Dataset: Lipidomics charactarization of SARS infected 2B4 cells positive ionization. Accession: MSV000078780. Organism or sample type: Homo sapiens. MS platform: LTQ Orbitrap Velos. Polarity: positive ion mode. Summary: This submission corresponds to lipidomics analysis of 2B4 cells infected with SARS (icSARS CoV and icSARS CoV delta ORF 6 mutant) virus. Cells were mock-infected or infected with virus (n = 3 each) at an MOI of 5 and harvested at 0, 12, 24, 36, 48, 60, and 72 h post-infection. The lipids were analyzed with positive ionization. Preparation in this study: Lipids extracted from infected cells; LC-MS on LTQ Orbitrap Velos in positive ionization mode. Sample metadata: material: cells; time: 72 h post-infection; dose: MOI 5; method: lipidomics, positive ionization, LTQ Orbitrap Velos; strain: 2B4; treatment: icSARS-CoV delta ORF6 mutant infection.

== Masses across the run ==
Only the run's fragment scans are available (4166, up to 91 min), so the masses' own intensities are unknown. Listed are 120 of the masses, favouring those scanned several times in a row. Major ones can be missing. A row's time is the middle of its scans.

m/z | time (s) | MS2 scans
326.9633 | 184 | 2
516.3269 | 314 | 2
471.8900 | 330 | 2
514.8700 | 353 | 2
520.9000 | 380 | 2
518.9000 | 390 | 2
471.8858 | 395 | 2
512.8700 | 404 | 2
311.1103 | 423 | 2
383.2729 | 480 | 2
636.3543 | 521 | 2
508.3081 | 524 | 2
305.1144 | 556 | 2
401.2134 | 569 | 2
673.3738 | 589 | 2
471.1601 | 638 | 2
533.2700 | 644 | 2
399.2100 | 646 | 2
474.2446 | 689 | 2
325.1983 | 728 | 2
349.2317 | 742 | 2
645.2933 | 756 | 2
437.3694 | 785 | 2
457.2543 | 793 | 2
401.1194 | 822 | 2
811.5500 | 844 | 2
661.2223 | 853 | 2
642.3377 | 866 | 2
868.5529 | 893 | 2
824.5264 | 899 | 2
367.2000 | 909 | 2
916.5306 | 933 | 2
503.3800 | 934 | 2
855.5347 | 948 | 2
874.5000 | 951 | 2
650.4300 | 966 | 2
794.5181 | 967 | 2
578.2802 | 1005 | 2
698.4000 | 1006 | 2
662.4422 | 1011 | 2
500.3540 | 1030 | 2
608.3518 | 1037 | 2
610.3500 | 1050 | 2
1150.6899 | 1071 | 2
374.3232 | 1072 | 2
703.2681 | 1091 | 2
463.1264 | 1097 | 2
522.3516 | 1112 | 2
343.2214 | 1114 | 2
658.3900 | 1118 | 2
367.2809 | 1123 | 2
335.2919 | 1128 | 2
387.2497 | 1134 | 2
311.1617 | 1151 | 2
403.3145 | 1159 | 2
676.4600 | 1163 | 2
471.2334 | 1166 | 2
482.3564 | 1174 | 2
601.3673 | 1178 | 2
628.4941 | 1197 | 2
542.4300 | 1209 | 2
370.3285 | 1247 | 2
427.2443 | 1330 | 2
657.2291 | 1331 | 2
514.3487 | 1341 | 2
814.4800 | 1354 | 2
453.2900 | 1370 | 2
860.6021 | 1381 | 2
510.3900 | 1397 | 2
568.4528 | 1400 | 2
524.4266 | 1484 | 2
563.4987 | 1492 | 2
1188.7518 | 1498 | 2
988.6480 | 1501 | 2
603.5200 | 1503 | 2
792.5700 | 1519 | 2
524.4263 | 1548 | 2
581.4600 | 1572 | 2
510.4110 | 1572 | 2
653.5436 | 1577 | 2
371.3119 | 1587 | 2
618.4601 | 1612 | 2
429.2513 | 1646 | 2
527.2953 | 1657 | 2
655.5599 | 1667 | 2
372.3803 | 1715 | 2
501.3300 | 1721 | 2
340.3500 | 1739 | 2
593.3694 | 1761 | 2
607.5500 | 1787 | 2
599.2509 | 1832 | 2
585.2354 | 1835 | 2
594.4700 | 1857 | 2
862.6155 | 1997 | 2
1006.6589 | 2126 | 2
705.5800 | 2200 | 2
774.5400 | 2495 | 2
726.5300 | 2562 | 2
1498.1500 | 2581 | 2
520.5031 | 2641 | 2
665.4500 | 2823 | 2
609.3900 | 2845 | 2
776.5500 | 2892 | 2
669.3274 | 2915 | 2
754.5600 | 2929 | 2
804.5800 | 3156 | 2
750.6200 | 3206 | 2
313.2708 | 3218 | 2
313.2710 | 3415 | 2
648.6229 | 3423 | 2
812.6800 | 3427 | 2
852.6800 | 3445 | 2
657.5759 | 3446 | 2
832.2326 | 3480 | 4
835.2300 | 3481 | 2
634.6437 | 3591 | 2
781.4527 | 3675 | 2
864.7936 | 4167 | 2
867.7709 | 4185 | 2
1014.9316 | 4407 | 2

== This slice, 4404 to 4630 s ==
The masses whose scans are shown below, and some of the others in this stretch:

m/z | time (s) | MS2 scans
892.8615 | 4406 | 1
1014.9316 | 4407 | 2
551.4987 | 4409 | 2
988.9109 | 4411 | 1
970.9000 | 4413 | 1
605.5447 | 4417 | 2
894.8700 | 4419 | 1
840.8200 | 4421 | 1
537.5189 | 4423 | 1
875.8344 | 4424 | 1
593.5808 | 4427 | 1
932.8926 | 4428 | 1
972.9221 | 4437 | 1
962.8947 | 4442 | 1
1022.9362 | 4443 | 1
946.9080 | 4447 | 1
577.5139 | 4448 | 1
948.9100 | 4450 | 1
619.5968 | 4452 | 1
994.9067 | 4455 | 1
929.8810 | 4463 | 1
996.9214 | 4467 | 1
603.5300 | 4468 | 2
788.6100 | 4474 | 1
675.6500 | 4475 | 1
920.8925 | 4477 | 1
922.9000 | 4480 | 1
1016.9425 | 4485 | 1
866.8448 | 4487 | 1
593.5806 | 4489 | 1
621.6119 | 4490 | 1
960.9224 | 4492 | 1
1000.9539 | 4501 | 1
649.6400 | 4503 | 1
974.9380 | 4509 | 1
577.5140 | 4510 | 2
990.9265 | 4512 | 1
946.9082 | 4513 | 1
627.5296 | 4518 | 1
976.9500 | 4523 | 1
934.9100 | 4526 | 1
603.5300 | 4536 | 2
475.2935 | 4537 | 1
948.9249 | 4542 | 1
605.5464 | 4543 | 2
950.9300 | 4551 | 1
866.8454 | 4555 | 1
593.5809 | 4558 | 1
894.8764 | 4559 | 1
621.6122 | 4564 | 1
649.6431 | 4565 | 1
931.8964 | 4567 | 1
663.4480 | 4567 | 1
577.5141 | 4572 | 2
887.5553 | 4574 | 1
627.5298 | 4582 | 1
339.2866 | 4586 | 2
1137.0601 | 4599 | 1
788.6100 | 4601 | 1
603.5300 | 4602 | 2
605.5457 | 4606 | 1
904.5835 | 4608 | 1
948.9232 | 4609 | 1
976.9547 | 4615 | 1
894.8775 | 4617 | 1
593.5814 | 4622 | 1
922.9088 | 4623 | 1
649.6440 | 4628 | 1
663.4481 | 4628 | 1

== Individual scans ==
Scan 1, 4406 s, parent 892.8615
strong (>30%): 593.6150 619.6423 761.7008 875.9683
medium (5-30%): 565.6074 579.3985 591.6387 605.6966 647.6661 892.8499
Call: Ion formula probably C57H114NO5+. This scan alone may not settle the call.

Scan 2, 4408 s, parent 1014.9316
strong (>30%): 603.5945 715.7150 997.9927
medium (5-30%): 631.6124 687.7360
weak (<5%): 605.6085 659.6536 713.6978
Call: Ion formula probably C65H124NO6+. This scan alone may not settle the call.

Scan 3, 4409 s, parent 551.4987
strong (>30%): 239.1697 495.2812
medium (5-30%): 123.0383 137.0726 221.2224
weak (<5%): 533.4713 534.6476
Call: Composition C35H67O4+; not identified further. This scan alone may not settle the call.

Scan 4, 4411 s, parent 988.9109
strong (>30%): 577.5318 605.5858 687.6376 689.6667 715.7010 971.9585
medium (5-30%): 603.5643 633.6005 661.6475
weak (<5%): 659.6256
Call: Ion formula probably C63H120NO6+. What was isolated is the M+2 isotope of that ion.

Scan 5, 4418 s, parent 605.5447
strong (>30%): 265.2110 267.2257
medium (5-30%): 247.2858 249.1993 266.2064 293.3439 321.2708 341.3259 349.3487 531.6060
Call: Ion formula probably C39H73O4+.

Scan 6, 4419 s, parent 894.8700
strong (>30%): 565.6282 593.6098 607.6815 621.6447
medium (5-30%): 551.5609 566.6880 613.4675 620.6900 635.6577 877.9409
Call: Ion formula probably C57H114NO5+. What was isolated is the M+2 isotope of that ion.

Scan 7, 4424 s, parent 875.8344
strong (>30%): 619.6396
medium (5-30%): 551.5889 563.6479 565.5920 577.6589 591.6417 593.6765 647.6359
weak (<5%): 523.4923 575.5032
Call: Composition C57H111O5+; not identified further. This scan alone may not settle the call.

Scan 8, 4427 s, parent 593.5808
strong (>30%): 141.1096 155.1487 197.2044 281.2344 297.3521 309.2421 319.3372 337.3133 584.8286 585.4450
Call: Ion formula probably C39H77O3+. This scan alone may not settle the call.

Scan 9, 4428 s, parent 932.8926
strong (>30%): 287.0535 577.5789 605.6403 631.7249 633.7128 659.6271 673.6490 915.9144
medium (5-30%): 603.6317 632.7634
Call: Ion formula probably C60H118NO5+.

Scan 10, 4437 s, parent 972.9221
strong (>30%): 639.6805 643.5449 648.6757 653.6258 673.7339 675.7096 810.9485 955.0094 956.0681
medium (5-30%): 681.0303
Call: Ion formula probably C63H122NO5+.

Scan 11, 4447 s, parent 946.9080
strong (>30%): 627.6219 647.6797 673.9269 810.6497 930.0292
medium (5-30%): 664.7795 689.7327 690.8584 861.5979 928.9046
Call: Ion formula probably C61H120NO5+.

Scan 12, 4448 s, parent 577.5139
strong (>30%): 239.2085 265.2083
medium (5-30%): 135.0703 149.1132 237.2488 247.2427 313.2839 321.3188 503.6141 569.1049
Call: Composition C37H69O4+; not identified further. This scan alone may not settle the call.

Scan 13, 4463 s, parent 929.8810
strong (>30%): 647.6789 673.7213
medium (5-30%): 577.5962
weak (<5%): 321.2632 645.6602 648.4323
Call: Ion formula probably C61H117O5+. This scan alone may not settle the call.

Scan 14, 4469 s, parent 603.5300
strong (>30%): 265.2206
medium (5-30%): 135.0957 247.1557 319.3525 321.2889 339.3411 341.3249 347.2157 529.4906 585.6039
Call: Ion formula probably C39H71O4+. Much of the strong signal is not assigned to this ion.

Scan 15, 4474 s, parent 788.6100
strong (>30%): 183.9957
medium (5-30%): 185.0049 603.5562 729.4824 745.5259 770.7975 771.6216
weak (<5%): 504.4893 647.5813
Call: Ion formula probably C44H87NO8P+. This scan alone may not settle the call.

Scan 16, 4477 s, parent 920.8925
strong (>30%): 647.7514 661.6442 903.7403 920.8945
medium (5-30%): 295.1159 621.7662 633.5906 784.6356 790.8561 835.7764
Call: Ion formula probably C59H118NO5+. This scan alone may not settle the call.

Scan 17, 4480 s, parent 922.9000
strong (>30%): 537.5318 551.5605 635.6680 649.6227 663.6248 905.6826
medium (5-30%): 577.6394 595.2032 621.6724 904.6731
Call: Ion formula probably C59H118NO5+. What was isolated is the M+2 isotope of that ion.

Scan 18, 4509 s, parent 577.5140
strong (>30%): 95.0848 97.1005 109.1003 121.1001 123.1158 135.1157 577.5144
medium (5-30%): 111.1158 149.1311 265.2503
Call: Composition C37H69O4+; not identified further. (p = 1.00).
Peak formulas, by exact mass:
  577.5144 C37H69O4+ (precursor)
  265.2503 C18H33O+
  149.1311 C11H17+
  135.1157 C10H15+
  123.1158 C9H15+
  121.1001 C9H13+
  111.1158 C8H15+
  109.1003 C8H13+
  97.1005 C7H13+
  95.0848 C7H11+

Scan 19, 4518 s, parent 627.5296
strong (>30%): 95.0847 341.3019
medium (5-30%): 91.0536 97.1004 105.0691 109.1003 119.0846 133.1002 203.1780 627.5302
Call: C41H71O4+; most likely C41H72O5 as [M+H-H2O]+. No structure assigned. (p = 0.95).
Peak formulas, by exact mass:
  627.5302 C41H71O4+ (precursor)
  341.3019 C21H41O3+
  203.1780 C15H23+
  133.1002 C10H13+
  119.0846 C9H11+
  109.1003 C8H13+
  105.0691 C8H9+
  97.1004 C7H13+
  95.0847 C7H11+
  91.0536 C7H7+

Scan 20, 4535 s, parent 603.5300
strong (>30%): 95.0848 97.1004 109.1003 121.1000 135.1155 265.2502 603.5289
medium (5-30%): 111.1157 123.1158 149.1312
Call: C39H71O4+; most likely C39H72O5 as [M+H-H2O]+. No structure assigned. (p = 0.96).
Peak formulas, by exact mass:
  603.5289 C39H71O4+ (precursor)
  265.2502 C18H33O+
  149.1312 C11H17+
  135.1155 C10H15+
  123.1158 C9H15+
  121.1000 C9H13+
  111.1157 C8H15+
  109.1003 C8H13+
  97.1004 C7H13+
  95.0848 C7H11+

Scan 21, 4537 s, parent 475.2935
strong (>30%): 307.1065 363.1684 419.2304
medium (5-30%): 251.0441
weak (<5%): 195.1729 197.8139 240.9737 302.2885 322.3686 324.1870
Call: C28H44O4P+; most likely C28H43O4P as [M+H]+. No structure assigned. (p = 0.98).
Chance of each structure for C28H43O4P [M+H]+:
  bis(2,4-ditert-butylphenyl) hydrogen phosphate, CC(C)(C)c1ccc(OP(=O)(O)Oc2ccc(C(C)(C)C)cc2C(C)(C)C)c(C(C)(C)C)c1, p=35%
  something else, p=65%
Peak formulas, by exact mass:
  419.2304 C24H36O4P+ (C4H8 lost)
  363.1684 C20H28O4P+ (C8H16 lost)
  307.1065 C16H20O4P+ (C12H24 lost)
  251.0441 C12H12O4P+

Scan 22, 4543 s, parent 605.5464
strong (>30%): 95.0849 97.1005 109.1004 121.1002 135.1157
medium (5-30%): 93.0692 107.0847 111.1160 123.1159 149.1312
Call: Composition C39H73O4+; not identified further. (p = 1.00).
Peak formulas, by exact mass:
  149.1312 C11H17+
  135.1157 C10H15+
  123.1159 C9H15+
  121.1002 C9H13+
  111.1160 C8H15+
  109.1004 C8H13+
  107.0847 C8H11+
  97.1005 C7H13+
  95.0849 C7H11+
  93.0692 C7H9+

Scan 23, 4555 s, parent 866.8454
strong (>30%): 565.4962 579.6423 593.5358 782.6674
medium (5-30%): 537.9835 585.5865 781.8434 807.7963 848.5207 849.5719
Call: Ion formula probably C55H112NO5+. This scan alone may not settle the call. Much of the strong signal is not assigned to this ion.

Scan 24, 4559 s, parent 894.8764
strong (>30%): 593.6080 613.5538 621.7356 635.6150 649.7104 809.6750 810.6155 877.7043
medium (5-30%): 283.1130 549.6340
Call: Ion formula probably C57H116NO5+. This scan alone may not settle the call.

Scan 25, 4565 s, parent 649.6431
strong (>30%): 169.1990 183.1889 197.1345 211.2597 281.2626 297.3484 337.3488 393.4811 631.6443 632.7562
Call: Ion formula probably C43H85O3+. This scan alone may not settle the call.

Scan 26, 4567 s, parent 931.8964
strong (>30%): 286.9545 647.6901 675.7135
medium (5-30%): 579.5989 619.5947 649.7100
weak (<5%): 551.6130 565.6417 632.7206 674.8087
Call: Ion formula probably C61H119O5+. This scan alone may not settle the call. Much of the strong signal is not assigned to this ion.

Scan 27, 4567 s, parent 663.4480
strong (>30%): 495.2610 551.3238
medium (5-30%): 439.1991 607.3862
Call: [M+H]+, C42H63O4P, CC(C)(C)c1ccc(OP(=O)(Oc2ccc(C(C)(C)C)cc2C(C)(C)C)Oc2ccc(C(C)(C)C)cc2C(C)(C)C)c(C(C)(C)C)c1, Tris(2,4-di-tert-butylphenyl)phosphate [level 2].
Peak formulas, by exact mass:
  607.3862 C38H56O4P+ (C4H8 lost)
  551.3238 C34H48O4P+ (C8H16 lost)
  495.2610 C30H40O4P+ (C12H24 lost)
  439.1991 C26H32O4P+

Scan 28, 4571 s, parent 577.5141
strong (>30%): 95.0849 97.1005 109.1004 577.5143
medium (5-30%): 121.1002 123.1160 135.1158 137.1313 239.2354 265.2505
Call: Composition C37H69O4+; not identified further. (p = 1.00).
Peak formulas, by exact mass:
  577.5143 C37H69O4+ (precursor)
  265.2505 C18H33O+
  239.2354 C16H31O+
  137.1313 C10H17+
  135.1158 C10H15+
  123.1160 C9H15+
  121.1002 C9H13+
  109.1004 C8H13+
  97.1005 C7H13+
  95.0849 C7H11+

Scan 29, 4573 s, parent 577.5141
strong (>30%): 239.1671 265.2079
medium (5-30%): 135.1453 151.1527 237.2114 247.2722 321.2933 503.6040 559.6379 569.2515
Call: Composition C37H69O4+; not identified further. This scan alone may not settle the call.

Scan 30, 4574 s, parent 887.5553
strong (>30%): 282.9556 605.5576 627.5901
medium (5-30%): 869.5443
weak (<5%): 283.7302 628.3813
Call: C45H85NaO13P+; most likely C45H85O13P as [M+Na]+. No structure assigned. This scan alone may not settle the call. (p = 0.92).
Peak formulas, by exact mass:
  869.5443 C45H83NaO12P+ (H2O lost)

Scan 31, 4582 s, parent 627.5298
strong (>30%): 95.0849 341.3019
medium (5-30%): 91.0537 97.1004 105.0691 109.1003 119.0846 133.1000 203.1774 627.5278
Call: C41H71O4+; most likely C41H72O5 as [M+H-H2O]+. No structure assigned. (p = 0.95).
Peak formulas, by exact mass:
  627.5278 C41H71O4+ (precursor)
  341.3019 C21H41O3+
  203.1774 C15H23+
  133.1000 C10H13+
  119.0846 C9H11+
  109.1003 C8H13+
  105.0691 C8H9+
  97.1004 C7H13+
  95.0849 C7H11+
  91.0537 C7H7+

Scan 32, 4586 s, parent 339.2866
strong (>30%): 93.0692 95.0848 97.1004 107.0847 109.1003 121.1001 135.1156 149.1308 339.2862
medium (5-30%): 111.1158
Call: Composition C21H39O3+; not identified further. May be an in-source fragment. (p = 1.00).
Peak formulas, by exact mass:
  339.2862 C21H39O3+ (precursor)
  149.1308 C11H17+ (C10H22O3 lost)
  135.1156 C10H15+
  121.1001 C9H13+
  111.1158 C8H15+
  109.1003 C8H13+
  107.0847 C8H11+
  97.1004 C7H13+
  95.0848 C7H11+
  93.0692 C7H9+

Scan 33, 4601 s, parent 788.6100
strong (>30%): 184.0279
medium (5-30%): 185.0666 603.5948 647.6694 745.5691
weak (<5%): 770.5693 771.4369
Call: Ion formula probably C44H87NO8P+. This scan alone may not settle the call. (p = 0.72).
Peak formulas, by exact mass:
  745.5691 C42H82O8P+ (C2H5N lost)
  184.0279 C8H9O3P+•

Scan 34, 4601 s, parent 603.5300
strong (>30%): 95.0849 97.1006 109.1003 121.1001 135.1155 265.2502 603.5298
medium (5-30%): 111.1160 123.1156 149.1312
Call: C39H71O4+; most likely C39H72O5 as [M+H-H2O]+. No structure assigned. (p = 0.95).
Peak formulas, by exact mass:
  603.5298 C39H71O4+ (precursor)
  265.2502 C18H33O+
  149.1312 C11H17+
  135.1155 C10H15+
  123.1156 C9H15+
  121.1001 C9H13+
  111.1160 C8H15+
  109.1003 C8H13+
  97.1006 C7H13+
  95.0849 C7H11+

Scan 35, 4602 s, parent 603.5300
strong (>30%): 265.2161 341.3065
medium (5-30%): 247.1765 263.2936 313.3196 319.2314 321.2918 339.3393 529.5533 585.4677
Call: Ion formula probably C39H71O4+.

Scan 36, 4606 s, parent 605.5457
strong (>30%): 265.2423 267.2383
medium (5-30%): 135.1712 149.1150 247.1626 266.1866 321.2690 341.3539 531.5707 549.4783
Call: Ion formula probably C39H73O4+. This scan alone may not settle the call.

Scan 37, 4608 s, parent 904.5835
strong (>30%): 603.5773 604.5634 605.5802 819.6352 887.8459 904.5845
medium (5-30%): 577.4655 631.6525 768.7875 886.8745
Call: Ion formula probably C47H87NO13P+. (p = 0.74).
Peak formulas, by exact mass:
  904.5845 C47H87NO13P+ (precursor)
  605.5802 C40H77O3+
  604.5634 C39H74NO3+
  603.5773 C37H80O3P+
  577.4655 C35H63NO5+•

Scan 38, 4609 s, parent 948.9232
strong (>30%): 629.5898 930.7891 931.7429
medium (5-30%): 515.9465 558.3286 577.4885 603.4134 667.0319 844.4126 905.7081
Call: Ion formula probably C61H122NO5+. This scan alone may not settle the call. Much of the strong signal is not assigned to this ion.

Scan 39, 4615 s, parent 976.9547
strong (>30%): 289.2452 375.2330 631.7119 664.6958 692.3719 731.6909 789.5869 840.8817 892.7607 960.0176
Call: Ion formula probably C63H126NO5+. This scan alone may not settle the call. Much of the strong signal is not assigned to this ion.

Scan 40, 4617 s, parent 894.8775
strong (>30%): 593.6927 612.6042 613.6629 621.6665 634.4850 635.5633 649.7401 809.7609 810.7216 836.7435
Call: Ion formula probably C57H116NO5+. This scan alone may not settle the call.

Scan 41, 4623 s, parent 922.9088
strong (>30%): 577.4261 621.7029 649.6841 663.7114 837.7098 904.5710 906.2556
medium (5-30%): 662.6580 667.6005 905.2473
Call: Ion formula probably C59H120NO5+. This scan alone may not settle the call.

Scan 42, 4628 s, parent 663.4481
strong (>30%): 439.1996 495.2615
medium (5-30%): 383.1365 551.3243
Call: [M+H]+, C42H63O4P, CC(C)(C)c1ccc(OP(=O)(Oc2ccc(C(C)(C)C)cc2C(C)(C)C)Oc2ccc(C(C)(C)C)cc2C(C)(C)C)c(C(C)(C)C)c1, Tris(2,4-di-tert-butylphenyl)phosphate [level 2].
Peak formulas, by exact mass:
  551.3243 C34H48O4P+ (C8H16 lost)
  495.2615 C30H40O4P+ (C12H24 lost)
  439.1996 C26H32O4P+
  383.1365 C22H24O4P+

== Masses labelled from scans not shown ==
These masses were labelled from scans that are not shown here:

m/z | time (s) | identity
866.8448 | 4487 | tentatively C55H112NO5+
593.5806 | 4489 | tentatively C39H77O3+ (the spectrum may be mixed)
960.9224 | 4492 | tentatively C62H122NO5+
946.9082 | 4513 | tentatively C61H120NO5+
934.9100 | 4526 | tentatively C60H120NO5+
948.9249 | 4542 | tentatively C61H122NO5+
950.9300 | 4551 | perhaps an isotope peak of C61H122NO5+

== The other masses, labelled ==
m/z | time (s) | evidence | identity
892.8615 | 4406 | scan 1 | tentatively C57H114NO5+
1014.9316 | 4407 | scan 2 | tentatively C65H124NO6+
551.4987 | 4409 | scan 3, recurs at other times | probably C35H67O4+ (perhaps background, or a peak's tail)
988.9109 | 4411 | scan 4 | perhaps an isotope peak of C63H120NO6+
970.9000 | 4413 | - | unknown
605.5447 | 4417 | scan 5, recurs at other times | tentatively C39H73O4+ (perhaps background, or a peak's tail)
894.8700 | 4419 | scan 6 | perhaps an isotope peak of C57H114NO5+
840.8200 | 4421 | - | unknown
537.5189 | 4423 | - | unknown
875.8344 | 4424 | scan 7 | probably C57H111O5+
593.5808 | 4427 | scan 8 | tentatively C39H77O3+
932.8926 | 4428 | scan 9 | tentatively C60H118NO5+
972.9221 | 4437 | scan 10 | tentatively C63H122NO5+
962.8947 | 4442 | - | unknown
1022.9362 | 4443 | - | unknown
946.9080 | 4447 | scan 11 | tentatively C61H120NO5+
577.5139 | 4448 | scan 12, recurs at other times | probably C37H69O4+ (perhaps background, or a peak's tail)
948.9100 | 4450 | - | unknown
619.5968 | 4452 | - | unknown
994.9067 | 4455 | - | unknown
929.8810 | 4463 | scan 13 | tentatively C61H117O5+
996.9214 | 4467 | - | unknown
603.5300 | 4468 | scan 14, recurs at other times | tentatively C39H71O4+ (the spectrum may be mixed) (perhaps background, or a peak's tail)
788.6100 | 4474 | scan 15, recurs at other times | tentatively C44H87NO8P+ (perhaps background, or a peak's tail)
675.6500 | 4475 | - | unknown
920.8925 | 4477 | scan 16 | tentatively C59H118NO5+
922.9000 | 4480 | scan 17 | perhaps an isotope peak of C59H118NO5+
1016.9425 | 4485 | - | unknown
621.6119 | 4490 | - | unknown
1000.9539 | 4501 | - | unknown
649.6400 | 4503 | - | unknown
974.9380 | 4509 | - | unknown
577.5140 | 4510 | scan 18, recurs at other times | C37H69O4+ (perhaps background, or a peak's tail)
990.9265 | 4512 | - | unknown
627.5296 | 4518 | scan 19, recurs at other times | probably C41H72O5 [M+H-H2O]+ (perhaps background, or a peak's tail)
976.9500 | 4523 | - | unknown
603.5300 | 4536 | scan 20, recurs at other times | probably C39H72O5 [M+H-H2O]+ (perhaps background, or a peak's tail)
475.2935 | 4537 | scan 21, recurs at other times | probably C28H43O4P [M+H]+ (perhaps background, or a peak's tail)
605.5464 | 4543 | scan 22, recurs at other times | C39H73O4+ (perhaps background, or a peak's tail)
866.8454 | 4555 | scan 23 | tentatively C55H112NO5+ (the spectrum may be mixed)
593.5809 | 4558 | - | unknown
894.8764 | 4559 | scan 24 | tentatively C57H116NO5+
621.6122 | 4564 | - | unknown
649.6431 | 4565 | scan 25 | tentatively C43H85O3+
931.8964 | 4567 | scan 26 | tentatively C61H119O5+ (the spectrum may be mixed)
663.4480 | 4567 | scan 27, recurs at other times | putatively Tris(2,4-di-tert-butylphenyl)phosphate, C42H63O4P [M+H]+, usually a lab contaminant (perhaps background, or a peak's tail)
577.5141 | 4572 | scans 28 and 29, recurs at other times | C37H69O4+ (perhaps background, or a peak's tail)
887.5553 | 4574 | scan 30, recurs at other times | probably C45H85O13P [M+Na]+ (perhaps background, or a peak's tail)
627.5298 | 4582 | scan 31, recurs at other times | probably C41H72O5 [M+H-H2O]+ (perhaps background, or a peak's tail)
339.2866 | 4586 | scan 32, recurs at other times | C21H39O3+ (perhaps background, or a peak's tail)
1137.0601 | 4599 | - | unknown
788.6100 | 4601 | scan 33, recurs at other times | tentatively C44H87NO8P+ (perhaps background, or a peak's tail)
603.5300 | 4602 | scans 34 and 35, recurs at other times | probably C39H72O5 [M+H-H2O]+ (perhaps background, or a peak's tail)
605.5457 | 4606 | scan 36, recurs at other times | tentatively C39H73O4+ (perhaps background, or a peak's tail)
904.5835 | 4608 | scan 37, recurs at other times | tentatively C47H87NO13P+ (perhaps background, or a peak's tail)
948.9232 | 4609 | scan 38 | tentatively C61H122NO5+ (the spectrum may be mixed)
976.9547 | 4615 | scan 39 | tentatively C63H126NO5+ (the spectrum may be mixed)
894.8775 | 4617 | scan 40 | tentatively C57H116NO5+
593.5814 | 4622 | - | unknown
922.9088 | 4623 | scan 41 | tentatively C59H120NO5+
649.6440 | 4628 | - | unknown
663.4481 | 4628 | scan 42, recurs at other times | putatively Tris(2,4-di-tert-butylphenyl)phosphate, C42H63O4P [M+H]+, usually a lab contaminant (perhaps background, or a peak's tail)